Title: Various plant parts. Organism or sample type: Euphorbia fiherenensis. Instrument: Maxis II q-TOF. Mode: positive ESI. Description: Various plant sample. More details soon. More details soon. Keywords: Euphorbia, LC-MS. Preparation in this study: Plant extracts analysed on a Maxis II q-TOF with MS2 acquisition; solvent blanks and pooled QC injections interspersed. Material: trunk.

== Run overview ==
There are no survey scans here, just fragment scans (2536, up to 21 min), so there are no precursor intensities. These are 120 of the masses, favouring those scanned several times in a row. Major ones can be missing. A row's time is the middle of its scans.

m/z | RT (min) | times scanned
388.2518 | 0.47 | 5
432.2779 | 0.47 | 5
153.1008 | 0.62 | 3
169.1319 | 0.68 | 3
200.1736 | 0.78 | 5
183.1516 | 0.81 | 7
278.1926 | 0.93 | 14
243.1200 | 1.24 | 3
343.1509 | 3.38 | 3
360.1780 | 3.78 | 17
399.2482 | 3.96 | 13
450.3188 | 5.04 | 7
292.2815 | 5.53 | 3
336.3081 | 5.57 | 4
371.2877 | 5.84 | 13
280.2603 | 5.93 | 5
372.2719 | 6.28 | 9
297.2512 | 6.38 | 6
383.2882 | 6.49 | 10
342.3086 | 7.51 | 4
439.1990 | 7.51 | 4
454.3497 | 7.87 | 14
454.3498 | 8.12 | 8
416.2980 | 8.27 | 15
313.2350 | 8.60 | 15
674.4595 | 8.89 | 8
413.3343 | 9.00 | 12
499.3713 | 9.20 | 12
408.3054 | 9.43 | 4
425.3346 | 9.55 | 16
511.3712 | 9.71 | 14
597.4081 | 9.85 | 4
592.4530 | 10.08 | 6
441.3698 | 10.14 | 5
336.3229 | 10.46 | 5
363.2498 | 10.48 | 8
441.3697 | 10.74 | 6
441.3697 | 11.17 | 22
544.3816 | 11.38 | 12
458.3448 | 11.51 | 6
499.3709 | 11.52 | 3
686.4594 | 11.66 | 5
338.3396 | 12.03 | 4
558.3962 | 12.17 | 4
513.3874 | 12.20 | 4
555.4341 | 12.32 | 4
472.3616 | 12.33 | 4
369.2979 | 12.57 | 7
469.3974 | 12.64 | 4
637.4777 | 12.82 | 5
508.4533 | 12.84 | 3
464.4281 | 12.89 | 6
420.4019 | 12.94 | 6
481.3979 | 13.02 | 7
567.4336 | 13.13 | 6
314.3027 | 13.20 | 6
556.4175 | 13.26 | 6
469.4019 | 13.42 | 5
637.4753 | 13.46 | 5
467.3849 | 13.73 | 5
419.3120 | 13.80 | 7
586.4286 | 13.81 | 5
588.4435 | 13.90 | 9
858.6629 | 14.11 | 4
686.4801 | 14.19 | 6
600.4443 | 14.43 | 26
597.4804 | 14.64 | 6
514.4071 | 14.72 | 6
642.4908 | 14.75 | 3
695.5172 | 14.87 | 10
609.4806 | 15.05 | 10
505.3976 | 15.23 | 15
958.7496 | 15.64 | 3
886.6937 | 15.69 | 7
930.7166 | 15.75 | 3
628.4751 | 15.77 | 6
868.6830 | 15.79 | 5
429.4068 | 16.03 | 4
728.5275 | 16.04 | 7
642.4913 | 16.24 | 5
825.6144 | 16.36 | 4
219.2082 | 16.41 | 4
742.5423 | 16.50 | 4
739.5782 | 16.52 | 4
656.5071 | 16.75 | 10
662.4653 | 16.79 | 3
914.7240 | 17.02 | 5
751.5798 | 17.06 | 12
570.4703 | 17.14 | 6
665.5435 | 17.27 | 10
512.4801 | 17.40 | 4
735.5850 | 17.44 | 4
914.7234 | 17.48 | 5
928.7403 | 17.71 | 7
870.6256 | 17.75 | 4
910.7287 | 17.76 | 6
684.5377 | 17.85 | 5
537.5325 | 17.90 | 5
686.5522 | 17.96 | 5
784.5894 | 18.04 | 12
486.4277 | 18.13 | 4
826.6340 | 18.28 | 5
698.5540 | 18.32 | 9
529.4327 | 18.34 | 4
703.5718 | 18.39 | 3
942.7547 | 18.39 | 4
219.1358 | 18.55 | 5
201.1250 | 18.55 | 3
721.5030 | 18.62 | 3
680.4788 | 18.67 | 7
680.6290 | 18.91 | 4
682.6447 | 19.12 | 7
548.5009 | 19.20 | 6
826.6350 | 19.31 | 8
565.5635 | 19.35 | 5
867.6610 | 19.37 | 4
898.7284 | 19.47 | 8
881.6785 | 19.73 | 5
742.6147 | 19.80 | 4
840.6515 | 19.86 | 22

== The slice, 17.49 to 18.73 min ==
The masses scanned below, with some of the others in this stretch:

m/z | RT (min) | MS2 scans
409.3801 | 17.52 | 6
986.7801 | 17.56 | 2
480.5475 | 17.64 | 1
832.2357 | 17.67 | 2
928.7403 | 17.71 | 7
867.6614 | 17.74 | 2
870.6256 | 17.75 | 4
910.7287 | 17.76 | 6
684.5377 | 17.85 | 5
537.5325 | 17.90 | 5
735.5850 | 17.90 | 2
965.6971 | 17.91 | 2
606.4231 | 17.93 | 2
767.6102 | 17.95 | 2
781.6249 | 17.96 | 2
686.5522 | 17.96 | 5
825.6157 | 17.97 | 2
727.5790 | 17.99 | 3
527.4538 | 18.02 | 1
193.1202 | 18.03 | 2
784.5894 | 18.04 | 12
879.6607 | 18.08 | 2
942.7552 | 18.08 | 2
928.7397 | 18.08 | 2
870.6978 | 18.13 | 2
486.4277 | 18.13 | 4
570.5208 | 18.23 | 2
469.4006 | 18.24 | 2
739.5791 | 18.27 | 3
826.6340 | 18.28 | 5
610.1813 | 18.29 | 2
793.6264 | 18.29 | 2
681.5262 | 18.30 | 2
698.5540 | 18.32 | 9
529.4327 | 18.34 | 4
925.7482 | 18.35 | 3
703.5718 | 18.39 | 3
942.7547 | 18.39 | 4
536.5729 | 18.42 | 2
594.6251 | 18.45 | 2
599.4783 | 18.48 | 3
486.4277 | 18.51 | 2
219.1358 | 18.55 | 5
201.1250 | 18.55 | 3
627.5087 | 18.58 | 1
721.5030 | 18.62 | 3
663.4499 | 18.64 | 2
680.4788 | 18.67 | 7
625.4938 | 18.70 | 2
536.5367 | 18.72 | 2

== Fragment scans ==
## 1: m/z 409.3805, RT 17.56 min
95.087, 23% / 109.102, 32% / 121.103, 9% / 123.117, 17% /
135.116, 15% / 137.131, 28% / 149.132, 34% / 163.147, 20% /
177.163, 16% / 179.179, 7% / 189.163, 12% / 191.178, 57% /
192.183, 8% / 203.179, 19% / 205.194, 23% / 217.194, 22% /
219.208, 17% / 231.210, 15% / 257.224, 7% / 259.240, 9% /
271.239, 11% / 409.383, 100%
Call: Composition C30H49+; not identified further.
Fragment ions:
  409.383 C30H49+ (precursor)
  271.239 C20H31+
  259.240 C19H31+
  257.224 C19H29+
  231.210 C17H27+
  219.208 C16H27+
  217.194 C16H25+
  205.194 C15H25+
  203.179 C15H23+
  191.178 C14H23+
  189.163 C14H21+
  179.179 C13H23+
  177.163 C13H21+
  163.147 C12H19+
  149.132 C11H17+
  137.131 C10H17+
  135.116 C10H15+
  123.117 C9H15+
  121.103 C9H13+
  109.102 C8H13+
Chance of each structure:
  beta-amyrin, CC1(C)CCC2(C)CCC3(C)C(=CCC4C5(C)CCC(O)C(C)(C)C5CCC43C)C2C1 as [M+H-H2O]+, p=7%
  Dammarenediol II, CC(C)=CCCC(C)(O)C1CCC2(C)C1CCC1C3(C)CCC(O)C(C)(C)C3CCC12C as [M+H-2H2O]+, p=6%
  not listed, p=87%

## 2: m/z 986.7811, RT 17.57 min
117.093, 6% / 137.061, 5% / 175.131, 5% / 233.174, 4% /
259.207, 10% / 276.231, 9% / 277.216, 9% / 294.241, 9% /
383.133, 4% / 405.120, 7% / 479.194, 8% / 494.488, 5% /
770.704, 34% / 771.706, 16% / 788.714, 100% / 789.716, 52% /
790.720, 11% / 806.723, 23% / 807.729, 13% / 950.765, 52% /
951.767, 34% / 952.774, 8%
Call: Neutral losses: 2 H2O to 950.765, C6H12O6 to 806.723. No formula scored well. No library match.

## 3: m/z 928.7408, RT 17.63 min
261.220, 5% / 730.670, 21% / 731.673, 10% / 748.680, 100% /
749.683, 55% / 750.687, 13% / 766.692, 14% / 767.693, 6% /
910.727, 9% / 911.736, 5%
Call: Neutral losses: C6H10O5 to 766.692, C6H12O6 to 748.680. No formula scored well. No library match.

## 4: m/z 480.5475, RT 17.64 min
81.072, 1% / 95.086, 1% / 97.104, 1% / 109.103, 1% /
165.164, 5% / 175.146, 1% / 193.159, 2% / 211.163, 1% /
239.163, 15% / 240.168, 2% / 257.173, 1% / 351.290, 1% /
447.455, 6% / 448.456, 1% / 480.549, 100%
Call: By mass alone: 165.164 C12H21+, 109.103 C8H13+, 95.086 C7H11+. No formula scored well. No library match.

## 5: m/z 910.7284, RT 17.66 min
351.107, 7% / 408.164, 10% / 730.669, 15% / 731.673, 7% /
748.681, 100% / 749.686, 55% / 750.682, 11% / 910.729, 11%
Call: Neutral losses: C6H10O5 to 748.681, C6H12O6 to 730.669. No formula scored well. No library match.

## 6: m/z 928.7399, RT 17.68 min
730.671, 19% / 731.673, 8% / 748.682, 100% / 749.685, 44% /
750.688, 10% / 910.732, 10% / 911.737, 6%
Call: Neutral losses: H2O to 910.732, C6H12O6 to 748.682. No formula scored well. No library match.

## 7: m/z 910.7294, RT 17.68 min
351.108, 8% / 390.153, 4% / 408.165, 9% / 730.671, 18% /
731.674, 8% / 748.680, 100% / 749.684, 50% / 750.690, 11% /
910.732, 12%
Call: Neutral losses: C6H10O5 to 748.680, C6H12O6 to 730.671. No formula scored well. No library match.

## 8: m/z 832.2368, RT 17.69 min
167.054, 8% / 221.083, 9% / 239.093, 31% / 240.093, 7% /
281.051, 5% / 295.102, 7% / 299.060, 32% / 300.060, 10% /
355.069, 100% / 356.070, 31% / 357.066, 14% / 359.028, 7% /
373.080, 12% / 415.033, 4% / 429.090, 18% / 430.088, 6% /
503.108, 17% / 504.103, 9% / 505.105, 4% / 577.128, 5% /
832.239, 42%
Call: Reads as siloxane background ion.

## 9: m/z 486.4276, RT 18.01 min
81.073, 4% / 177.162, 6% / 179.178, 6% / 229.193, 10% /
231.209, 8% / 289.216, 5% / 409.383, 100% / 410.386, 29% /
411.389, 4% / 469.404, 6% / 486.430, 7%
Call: Ion C32H56NO2+, likely [M+NH4]+ of C32H52O2; structure open. Likely class: Prenol lipids.
Fragment ions:
  486.430 C32H56NO2+ (precursor)
  469.404 C32H53O2+ (loss of NH3)
  409.383 C30H49+ (loss of C2H7NO2)
  289.216 C19H29O2+
  231.209 C17H27+
  229.193 C17H25+
  179.178 C13H23+
  177.162 C13H21+
Chance of each structure for C32H52O2 [M+NH4]+:
  lupeol acetate, C=C(C)C1CCC2(C)CCC3(C)C(CCC4C5(C)CCC(OC(C)=O)C(C)(C)C5CCC43C)C12, p=18%
  taraxasterol acetate, C=C1CCC2(C)CCC3(C)C(CCC4C5(C)CCC(OC(C)=O)C(C)(C)C5CCC43C)C2C1C, p=12%
  Germanicol acetate, CC(=O)OC1CCC2(C)C(CCC3(C)C2CCC2C4=CC(C)(C)CCC4(C)CCC23C)C1(C)C, p=9%
  not listed, p=61%

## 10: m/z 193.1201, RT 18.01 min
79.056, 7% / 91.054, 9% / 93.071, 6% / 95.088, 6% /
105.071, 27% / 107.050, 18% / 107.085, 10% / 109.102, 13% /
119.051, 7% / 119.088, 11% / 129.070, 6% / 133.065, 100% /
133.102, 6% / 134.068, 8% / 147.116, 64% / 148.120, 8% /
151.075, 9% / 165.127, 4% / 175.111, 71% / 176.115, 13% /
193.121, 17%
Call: Composition C12H17O2+; not identified further. A better scan would help confirm this.
Fragment ions:
  193.121 C12H17O2+ (precursor)
  175.111 C12H15O+ (loss of H2O)
  165.127 C11H17O+ (loss of CO)
  151.075 C9H11O2+ (loss of C3H6)
  147.116 C11H15+ (loss of CH2O2)
  133.102 C10H13+ (loss of C2H4O2)
  133.065 C9H9O+ (loss of C3H8O)
  129.070 C10H9+
  109.102 C8H13+ (loss of C4H4O2)
  107.085 C8H11+ (loss of C4H6O2)
  107.050 C7H7O+ (loss of C5H10O)
  105.071 C8H9+ (loss of C4H8O2)
  93.071 C7H9+
  91.054 C7H7+
  79.056 C6H7+
Chance of each structure for C12H16O2 [M+H]+:
  Senkyunolide A, CCCCC1OC(=O)C2=C1CCC=C2, p=12%
  not listed, p=88%

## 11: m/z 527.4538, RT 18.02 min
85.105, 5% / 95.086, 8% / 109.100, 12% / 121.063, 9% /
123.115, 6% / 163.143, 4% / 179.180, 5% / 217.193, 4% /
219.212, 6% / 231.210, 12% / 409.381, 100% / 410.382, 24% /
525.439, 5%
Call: Best ion formula, uncertain: C34H59N2O2+. Another ion of the same compound would help confirm this.
Fragment ions:
  231.210 C17H27+
  219.212 C16H27+
  217.193 C16H25+
  179.180 C13H23+
  163.143 C7H19N2O2+
  123.115 C9H15+
  121.063 C8H9O+
  109.100 C8H13+
  95.086 C7H11+

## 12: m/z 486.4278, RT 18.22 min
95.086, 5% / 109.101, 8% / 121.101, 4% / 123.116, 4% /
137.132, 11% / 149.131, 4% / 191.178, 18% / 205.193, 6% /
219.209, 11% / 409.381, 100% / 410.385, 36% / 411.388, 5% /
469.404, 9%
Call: Ion C32H56NO2+, likely [M+NH4]+ of C32H52O2; structure open. Likely class: Prenol lipids.
Fragment ions:
  469.404 C32H53O2+ (loss of NH3)
  409.381 C30H49+ (loss of C2H7NO2)
  219.209 C16H27+
  205.193 C15H25+
  191.178 C14H23+
  149.131 C11H17+
  137.132 C10H17+
  123.116 C9H15+
  121.101 C9H13+
  109.101 C8H13+
  95.086 C7H11+
Chance of each structure for C32H52O2 [M+NH4]+:
  lupeol acetate, C=C(C)C1CCC2(C)CCC3(C)C(CCC4C5(C)CCC(OC(C)=O)C(C)(C)C5CCC43C)C12, p=19%
  taraxasterol acetate, C=C1CCC2(C)CCC3(C)C(CCC4C5(C)CCC(OC(C)=O)C(C)(C)C5CCC43C)C2C1C, p=12%
  Germanicol acetate, CC(=O)OC1CCC2(C)C(CCC3(C)C2CCC2C4=CC(C)(C)CCC4(C)CCC23C)C1(C)C, p=9%
  not listed, p=60%

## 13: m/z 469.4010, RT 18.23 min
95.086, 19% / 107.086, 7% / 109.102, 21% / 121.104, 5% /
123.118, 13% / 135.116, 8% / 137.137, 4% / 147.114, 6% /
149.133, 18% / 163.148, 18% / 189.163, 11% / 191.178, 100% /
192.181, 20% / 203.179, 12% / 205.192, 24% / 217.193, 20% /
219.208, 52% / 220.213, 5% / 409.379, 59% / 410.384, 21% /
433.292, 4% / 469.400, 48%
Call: Composition C32H53O2+; not identified further. Likely class: Prenol lipids.
Fragment ions:
  469.400 C32H53O2+ (precursor)
  409.379 C30H49+ (loss of C2H4O2)
  219.208 C16H27+
  217.193 C16H25+
  205.192 C15H25+
  203.179 C15H23+
  191.178 C14H23+
  189.163 C14H21+
  163.148 C12H19+
  149.133 C11H17+
  135.116 C10H15+
  123.118 C9H15+
  109.102 C8H13+
  107.086 C8H11+
  95.086 C7H11+

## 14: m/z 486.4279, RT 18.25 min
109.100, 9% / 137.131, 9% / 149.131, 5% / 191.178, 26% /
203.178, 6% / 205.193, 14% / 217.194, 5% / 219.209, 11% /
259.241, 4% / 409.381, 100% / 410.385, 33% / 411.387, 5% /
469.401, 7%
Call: Ion C32H56NO2+, likely [M+NH4]+ of C32H52O2; structure open. Likely class: Prenol lipids.
Fragment ions:
  469.401 C32H53O2+ (loss of NH3)
  409.381 C30H49+ (loss of C2H7NO2)
  259.241 C19H31+
  219.209 C16H27+
  217.194 C16H25+
  205.193 C15H25+
  203.178 C15H23+
  191.178 C14H23+
  149.131 C11H17+
  137.131 C10H17+
  109.100 C8H13+
Chance of each structure for C32H52O2 [M+NH4]+:
  lupeol acetate, C=C(C)C1CCC2(C)CCC3(C)C(CCC4C5(C)CCC(OC(C)=O)C(C)(C)C5CCC43C)C12, p=19%
  taraxasterol acetate, C=C1CCC2(C)CCC3(C)C(CCC4C5(C)CCC(OC(C)=O)C(C)(C)C5CCC43C)C2C1C, p=12%
  Germanicol acetate, CC(=O)OC1CCC2(C)C(CCC3(C)C2CCC2C4=CC(C)(C)CCC4(C)CCC23C)C1(C)C, p=9%
  not listed, p=60%

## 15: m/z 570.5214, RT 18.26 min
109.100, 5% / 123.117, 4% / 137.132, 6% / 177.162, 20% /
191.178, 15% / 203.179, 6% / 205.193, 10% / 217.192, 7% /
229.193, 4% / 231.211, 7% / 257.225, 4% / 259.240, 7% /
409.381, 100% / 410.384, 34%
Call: Ion C38H68NO2+, likely [M+NH4]+ of C38H64O2; structure open.
Fragment ions:
  409.381 C30H49+
  259.240 C19H31+
  257.225 C19H29+
  231.211 C17H27+
  229.193 C17H25+
  205.193 C15H25+
  203.179 C15H23+
  191.178 C14H23+
  177.162 C13H21+
  137.132 C10H17+
  123.117 C9H15+
  109.100 C8H13+
Chance of each structure for C38H64O2 [M+NH4]+:
  CCCCCCCC(=O)OC1CCC2(C)C3=C(CCC2C1(C)C)C1(C)CCC(C(C)CCC=C(C)C)C1(C)CC3, p=17%
  not listed, p=83%

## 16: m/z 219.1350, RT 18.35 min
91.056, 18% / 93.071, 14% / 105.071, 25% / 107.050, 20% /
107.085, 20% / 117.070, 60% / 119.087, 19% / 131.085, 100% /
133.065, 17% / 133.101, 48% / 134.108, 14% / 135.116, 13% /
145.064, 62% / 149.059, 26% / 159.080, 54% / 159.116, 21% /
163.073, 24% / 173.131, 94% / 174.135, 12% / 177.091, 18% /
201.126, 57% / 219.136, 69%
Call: Neutral losses: H2O to 201.126, CH2O2 to 173.131, C4H8 to 163.073. By mass alone: 93.071 C7H9+. No formula scored well. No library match.

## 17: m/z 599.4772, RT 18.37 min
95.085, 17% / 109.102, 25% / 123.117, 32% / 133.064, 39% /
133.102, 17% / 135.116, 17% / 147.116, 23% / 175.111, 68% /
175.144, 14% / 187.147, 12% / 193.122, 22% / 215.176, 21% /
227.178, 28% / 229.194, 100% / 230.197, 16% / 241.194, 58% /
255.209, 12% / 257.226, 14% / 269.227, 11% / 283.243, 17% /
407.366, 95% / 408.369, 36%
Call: By mass alone: 123.117 C9H15+, 109.102 C8H13+. No formula scored well. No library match.

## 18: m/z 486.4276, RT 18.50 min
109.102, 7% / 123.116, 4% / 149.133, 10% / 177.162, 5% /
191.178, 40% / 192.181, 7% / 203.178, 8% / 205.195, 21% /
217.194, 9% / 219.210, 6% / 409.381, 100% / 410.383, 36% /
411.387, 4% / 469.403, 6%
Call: Ion C32H56NO2+, likely [M+NH4]+ of C32H52O2; structure open. Likely class: Prenol lipids.
Fragment ions:
  469.403 C32H53O2+ (loss of NH3)
  409.381 C30H49+ (loss of C2H7NO2)
  219.210 C16H27+
  217.194 C16H25+
  205.195 C15H25+
  203.178 C15H23+
  191.178 C14H23+
  177.162 C13H21+
  149.133 C11H17+
  123.116 C9H15+
  109.102 C8H13+
Chance of each structure for C32H52O2 [M+NH4]+:
  lupeol acetate, C=C(C)C1CCC2(C)CCC3(C)C(CCC4C5(C)CCC(OC(C)=O)C(C)(C)C5CCC43C)C12, p=19%
  taraxasterol acetate, C=C1CCC2(C)CCC3(C)C(CCC4C5(C)CCC(OC(C)=O)C(C)(C)C5CCC43C)C2C1C, p=12%
  Germanicol acetate, CC(=O)OC1CCC2(C)C(CCC3(C)C2CCC2C4=CC(C)(C)CCC4(C)CCC23C)C1(C)C, p=9%
  not listed, p=60%

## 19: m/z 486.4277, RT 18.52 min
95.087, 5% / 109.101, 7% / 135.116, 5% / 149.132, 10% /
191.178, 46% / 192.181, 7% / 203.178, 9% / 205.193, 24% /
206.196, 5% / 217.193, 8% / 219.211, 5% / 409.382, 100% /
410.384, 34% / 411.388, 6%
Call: Ion C32H56NO2+, likely [M+NH4]+ of C32H52O2; structure open. Likely class: Prenol lipids.
Fragment ions:
  409.382 C30H49+ (loss of C2H7NO2)
  219.211 C16H27+
  217.193 C16H25+
  205.193 C15H25+
  203.178 C15H23+
  191.178 C14H23+
  149.132 C11H17+
  135.116 C10H15+
  109.101 C8H13+
  95.087 C7H11+
Chance of each structure for C32H52O2 [M+NH4]+:
  lupeol acetate, C=C(C)C1CCC2(C)CCC3(C)C(CCC4C5(C)CCC(OC(C)=O)C(C)(C)C5CCC43C)C12, p=19%
  taraxasterol acetate, C=C1CCC2(C)CCC3(C)C(CCC4C5(C)CCC(OC(C)=O)C(C)(C)C5CCC43C)C2C1C, p=12%
  Germanicol acetate, CC(=O)OC1CCC2(C)C(CCC3(C)C2CCC2C4=CC(C)(C)CCC4(C)CCC23C)C1(C)C, p=9%
  not listed, p=60%

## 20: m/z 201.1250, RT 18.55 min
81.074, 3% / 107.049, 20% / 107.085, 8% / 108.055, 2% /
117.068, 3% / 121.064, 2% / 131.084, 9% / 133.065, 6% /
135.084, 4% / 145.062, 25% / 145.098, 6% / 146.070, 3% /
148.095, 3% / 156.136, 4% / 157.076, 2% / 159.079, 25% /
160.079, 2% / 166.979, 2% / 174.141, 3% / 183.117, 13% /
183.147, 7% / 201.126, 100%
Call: Best ion formula, uncertain: C14H17O+. A better scan would help confirm this.
Fragment ions:
  201.126 C14H17O+ (precursor)
  183.117 C14H15+ (loss of H2O)
  159.079 C11H11O+ (loss of C3H6)
  133.065 C9H9O+ (loss of C5H8)
  131.084 C10H11+ (loss of C4H6O)
  121.064 C8H9O+ (loss of C6H8)
  117.068 C9H9+ (loss of C5H8O)
  107.085 C8H11+ (loss of C6H6O)
  107.049 C7H7O+ (loss of C7H10)

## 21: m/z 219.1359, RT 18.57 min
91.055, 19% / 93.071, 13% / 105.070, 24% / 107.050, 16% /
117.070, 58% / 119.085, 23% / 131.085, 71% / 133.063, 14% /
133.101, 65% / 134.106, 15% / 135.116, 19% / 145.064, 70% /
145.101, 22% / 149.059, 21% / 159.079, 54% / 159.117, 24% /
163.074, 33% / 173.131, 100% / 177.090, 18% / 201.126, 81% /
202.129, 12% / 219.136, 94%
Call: Best ion formula, uncertain: C14H19O2+. Another ion of the same compound would help confirm this.
Fragment ions:
  219.136 C14H19O2+ (precursor)
  201.126 C14H17O+ (loss of H2O)
  177.090 C11H13O2+ (loss of C3H6)
  173.131 C13H17+ (loss of CH2O2)
  163.074 C10H11O2+ (loss of C4H8)
  159.117 C12H15+ (loss of C2H4O2)
  159.079 C11H11O+ (loss of C3H8O)
  149.059 C9H9O2+ (loss of C5H10)
  145.101 C11H13+ (loss of C3H6O2)
  145.064 C10H9O+ (loss of C4H10O)
  135.116 C10H15+ (loss of C4H4O2)
  133.101 C10H13+ (loss of C4H6O2)
  133.063 C9H9O+ (loss of C5H10O)
  131.085 C10H11+ (loss of C4H8O2)
  119.085 C9H11+
  117.070 C9H9+
  107.050 C7H7O+
  105.070 C8H9+
  93.071 C7H9+
  91.055 C7H7+

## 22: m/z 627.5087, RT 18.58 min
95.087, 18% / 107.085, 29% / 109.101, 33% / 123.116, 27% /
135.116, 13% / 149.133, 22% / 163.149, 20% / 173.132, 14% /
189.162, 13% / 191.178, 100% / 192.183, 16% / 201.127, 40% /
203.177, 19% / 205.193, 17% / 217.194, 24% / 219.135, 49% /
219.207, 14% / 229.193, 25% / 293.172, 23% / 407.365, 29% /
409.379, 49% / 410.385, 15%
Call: By mass alone: 163.149 C12H19+, 149.133 C11H17+, 95.087 C7H11+. No formula scored well. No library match.

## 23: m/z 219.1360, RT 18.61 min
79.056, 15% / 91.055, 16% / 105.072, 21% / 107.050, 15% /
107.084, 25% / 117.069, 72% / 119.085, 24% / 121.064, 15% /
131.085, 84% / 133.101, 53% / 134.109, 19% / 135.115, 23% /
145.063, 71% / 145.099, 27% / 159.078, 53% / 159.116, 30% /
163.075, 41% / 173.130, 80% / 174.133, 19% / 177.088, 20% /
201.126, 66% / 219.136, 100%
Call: Best ion formula, uncertain: C14H19O2+. Another ion of the same compound would help confirm this.
Fragment ions:
  219.136 C14H19O2+ (precursor)
  201.126 C14H17O+ (loss of H2O)
  173.130 C13H17+ (loss of CH2O2)
  163.075 C10H11O2+ (loss of C4H8)
  159.116 C12H15+ (loss of C2H4O2)
  159.078 C11H11O+ (loss of C3H8O)
  145.099 C11H13+ (loss of C3H6O2)
  145.063 C10H9O+ (loss of C4H10O)
  135.115 C10H15+ (loss of C4H4O2)
  133.101 C10H13+ (loss of C4H6O2)
  131.085 C10H11+ (loss of C4H8O2)
  121.064 C8H9O+ (loss of C6H10O)
  119.085 C9H11+
  117.069 C9H9+
  107.084 C8H11+
  107.050 C7H7O+
  105.072 C8H9+
  91.055 C7H7+
  79.056 C6H7+

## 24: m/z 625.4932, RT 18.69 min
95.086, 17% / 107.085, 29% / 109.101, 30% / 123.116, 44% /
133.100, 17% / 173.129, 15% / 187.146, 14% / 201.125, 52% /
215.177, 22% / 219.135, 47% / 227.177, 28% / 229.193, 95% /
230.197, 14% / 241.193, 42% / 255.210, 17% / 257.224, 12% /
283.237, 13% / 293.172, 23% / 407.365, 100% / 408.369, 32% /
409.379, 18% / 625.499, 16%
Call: By mass alone: 95.086 C7H11+. No formula scored well. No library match.

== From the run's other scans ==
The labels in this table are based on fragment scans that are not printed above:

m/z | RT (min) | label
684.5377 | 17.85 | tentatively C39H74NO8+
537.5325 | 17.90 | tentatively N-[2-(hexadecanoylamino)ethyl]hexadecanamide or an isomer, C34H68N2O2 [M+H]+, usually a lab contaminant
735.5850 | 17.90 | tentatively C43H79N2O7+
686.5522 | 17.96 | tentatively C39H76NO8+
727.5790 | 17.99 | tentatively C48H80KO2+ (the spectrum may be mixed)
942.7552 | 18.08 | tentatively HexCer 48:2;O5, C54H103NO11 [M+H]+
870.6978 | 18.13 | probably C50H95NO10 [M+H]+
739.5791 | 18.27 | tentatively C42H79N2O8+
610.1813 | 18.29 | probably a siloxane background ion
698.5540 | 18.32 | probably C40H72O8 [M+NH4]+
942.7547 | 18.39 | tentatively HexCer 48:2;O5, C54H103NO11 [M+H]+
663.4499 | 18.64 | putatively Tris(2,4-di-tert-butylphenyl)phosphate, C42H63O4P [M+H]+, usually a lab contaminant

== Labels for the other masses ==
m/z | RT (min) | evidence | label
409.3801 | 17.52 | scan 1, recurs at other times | C30H49+ (perhaps background, or a peak's tail)
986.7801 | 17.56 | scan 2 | unknown
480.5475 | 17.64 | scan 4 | unknown
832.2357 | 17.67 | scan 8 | probably a siloxane background ion
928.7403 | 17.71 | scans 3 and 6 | unknown
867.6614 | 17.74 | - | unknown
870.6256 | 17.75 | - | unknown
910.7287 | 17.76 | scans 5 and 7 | unknown
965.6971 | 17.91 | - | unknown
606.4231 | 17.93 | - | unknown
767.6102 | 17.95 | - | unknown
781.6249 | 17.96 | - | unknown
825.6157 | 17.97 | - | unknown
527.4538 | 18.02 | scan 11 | tentatively C34H59N2O2+
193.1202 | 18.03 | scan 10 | probably C12H17O2+
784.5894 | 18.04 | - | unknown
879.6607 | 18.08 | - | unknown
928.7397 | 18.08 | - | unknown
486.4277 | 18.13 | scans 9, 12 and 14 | probably C32H52O2 [M+NH4]+
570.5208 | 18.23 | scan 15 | probably C38H64O2 [M+NH4]+
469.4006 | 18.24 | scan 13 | C32H53O2+
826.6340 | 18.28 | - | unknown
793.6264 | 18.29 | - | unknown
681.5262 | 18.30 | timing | probably [M+H]+ of the molecule that gives 698.5540 (C40H72O8)
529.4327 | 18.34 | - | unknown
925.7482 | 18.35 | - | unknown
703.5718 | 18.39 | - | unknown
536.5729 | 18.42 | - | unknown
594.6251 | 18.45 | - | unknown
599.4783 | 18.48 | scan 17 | unknown
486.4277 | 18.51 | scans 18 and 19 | probably C32H52O2 [M+NH4]+
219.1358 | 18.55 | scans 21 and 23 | tentatively C14H19O2+
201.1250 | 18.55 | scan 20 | tentatively C14H17O+
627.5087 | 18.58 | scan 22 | unknown
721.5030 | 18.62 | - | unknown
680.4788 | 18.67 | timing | probably [M+NH4]+ of the molecule that gives 663.4499 (putatively Tris(2,4-di-tert-butylphenyl)phosphate), usually a lab contaminant
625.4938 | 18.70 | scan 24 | unknown
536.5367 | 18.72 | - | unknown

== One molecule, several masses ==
- At 18.32 min, 2 masses probably come from one molecule, C40H72O8: 698.5540 [M+NH4]+ and 681.5262 [M+H]+.
- At 18.64 min, 2 masses probably come from one molecule, putatively Tris(2,4-di-tert-butylphenyl)phosphate (C42H63O4P), usually a lab contaminant: 663.4499 [M+H]+ and 680.4788 [M+NH4]+.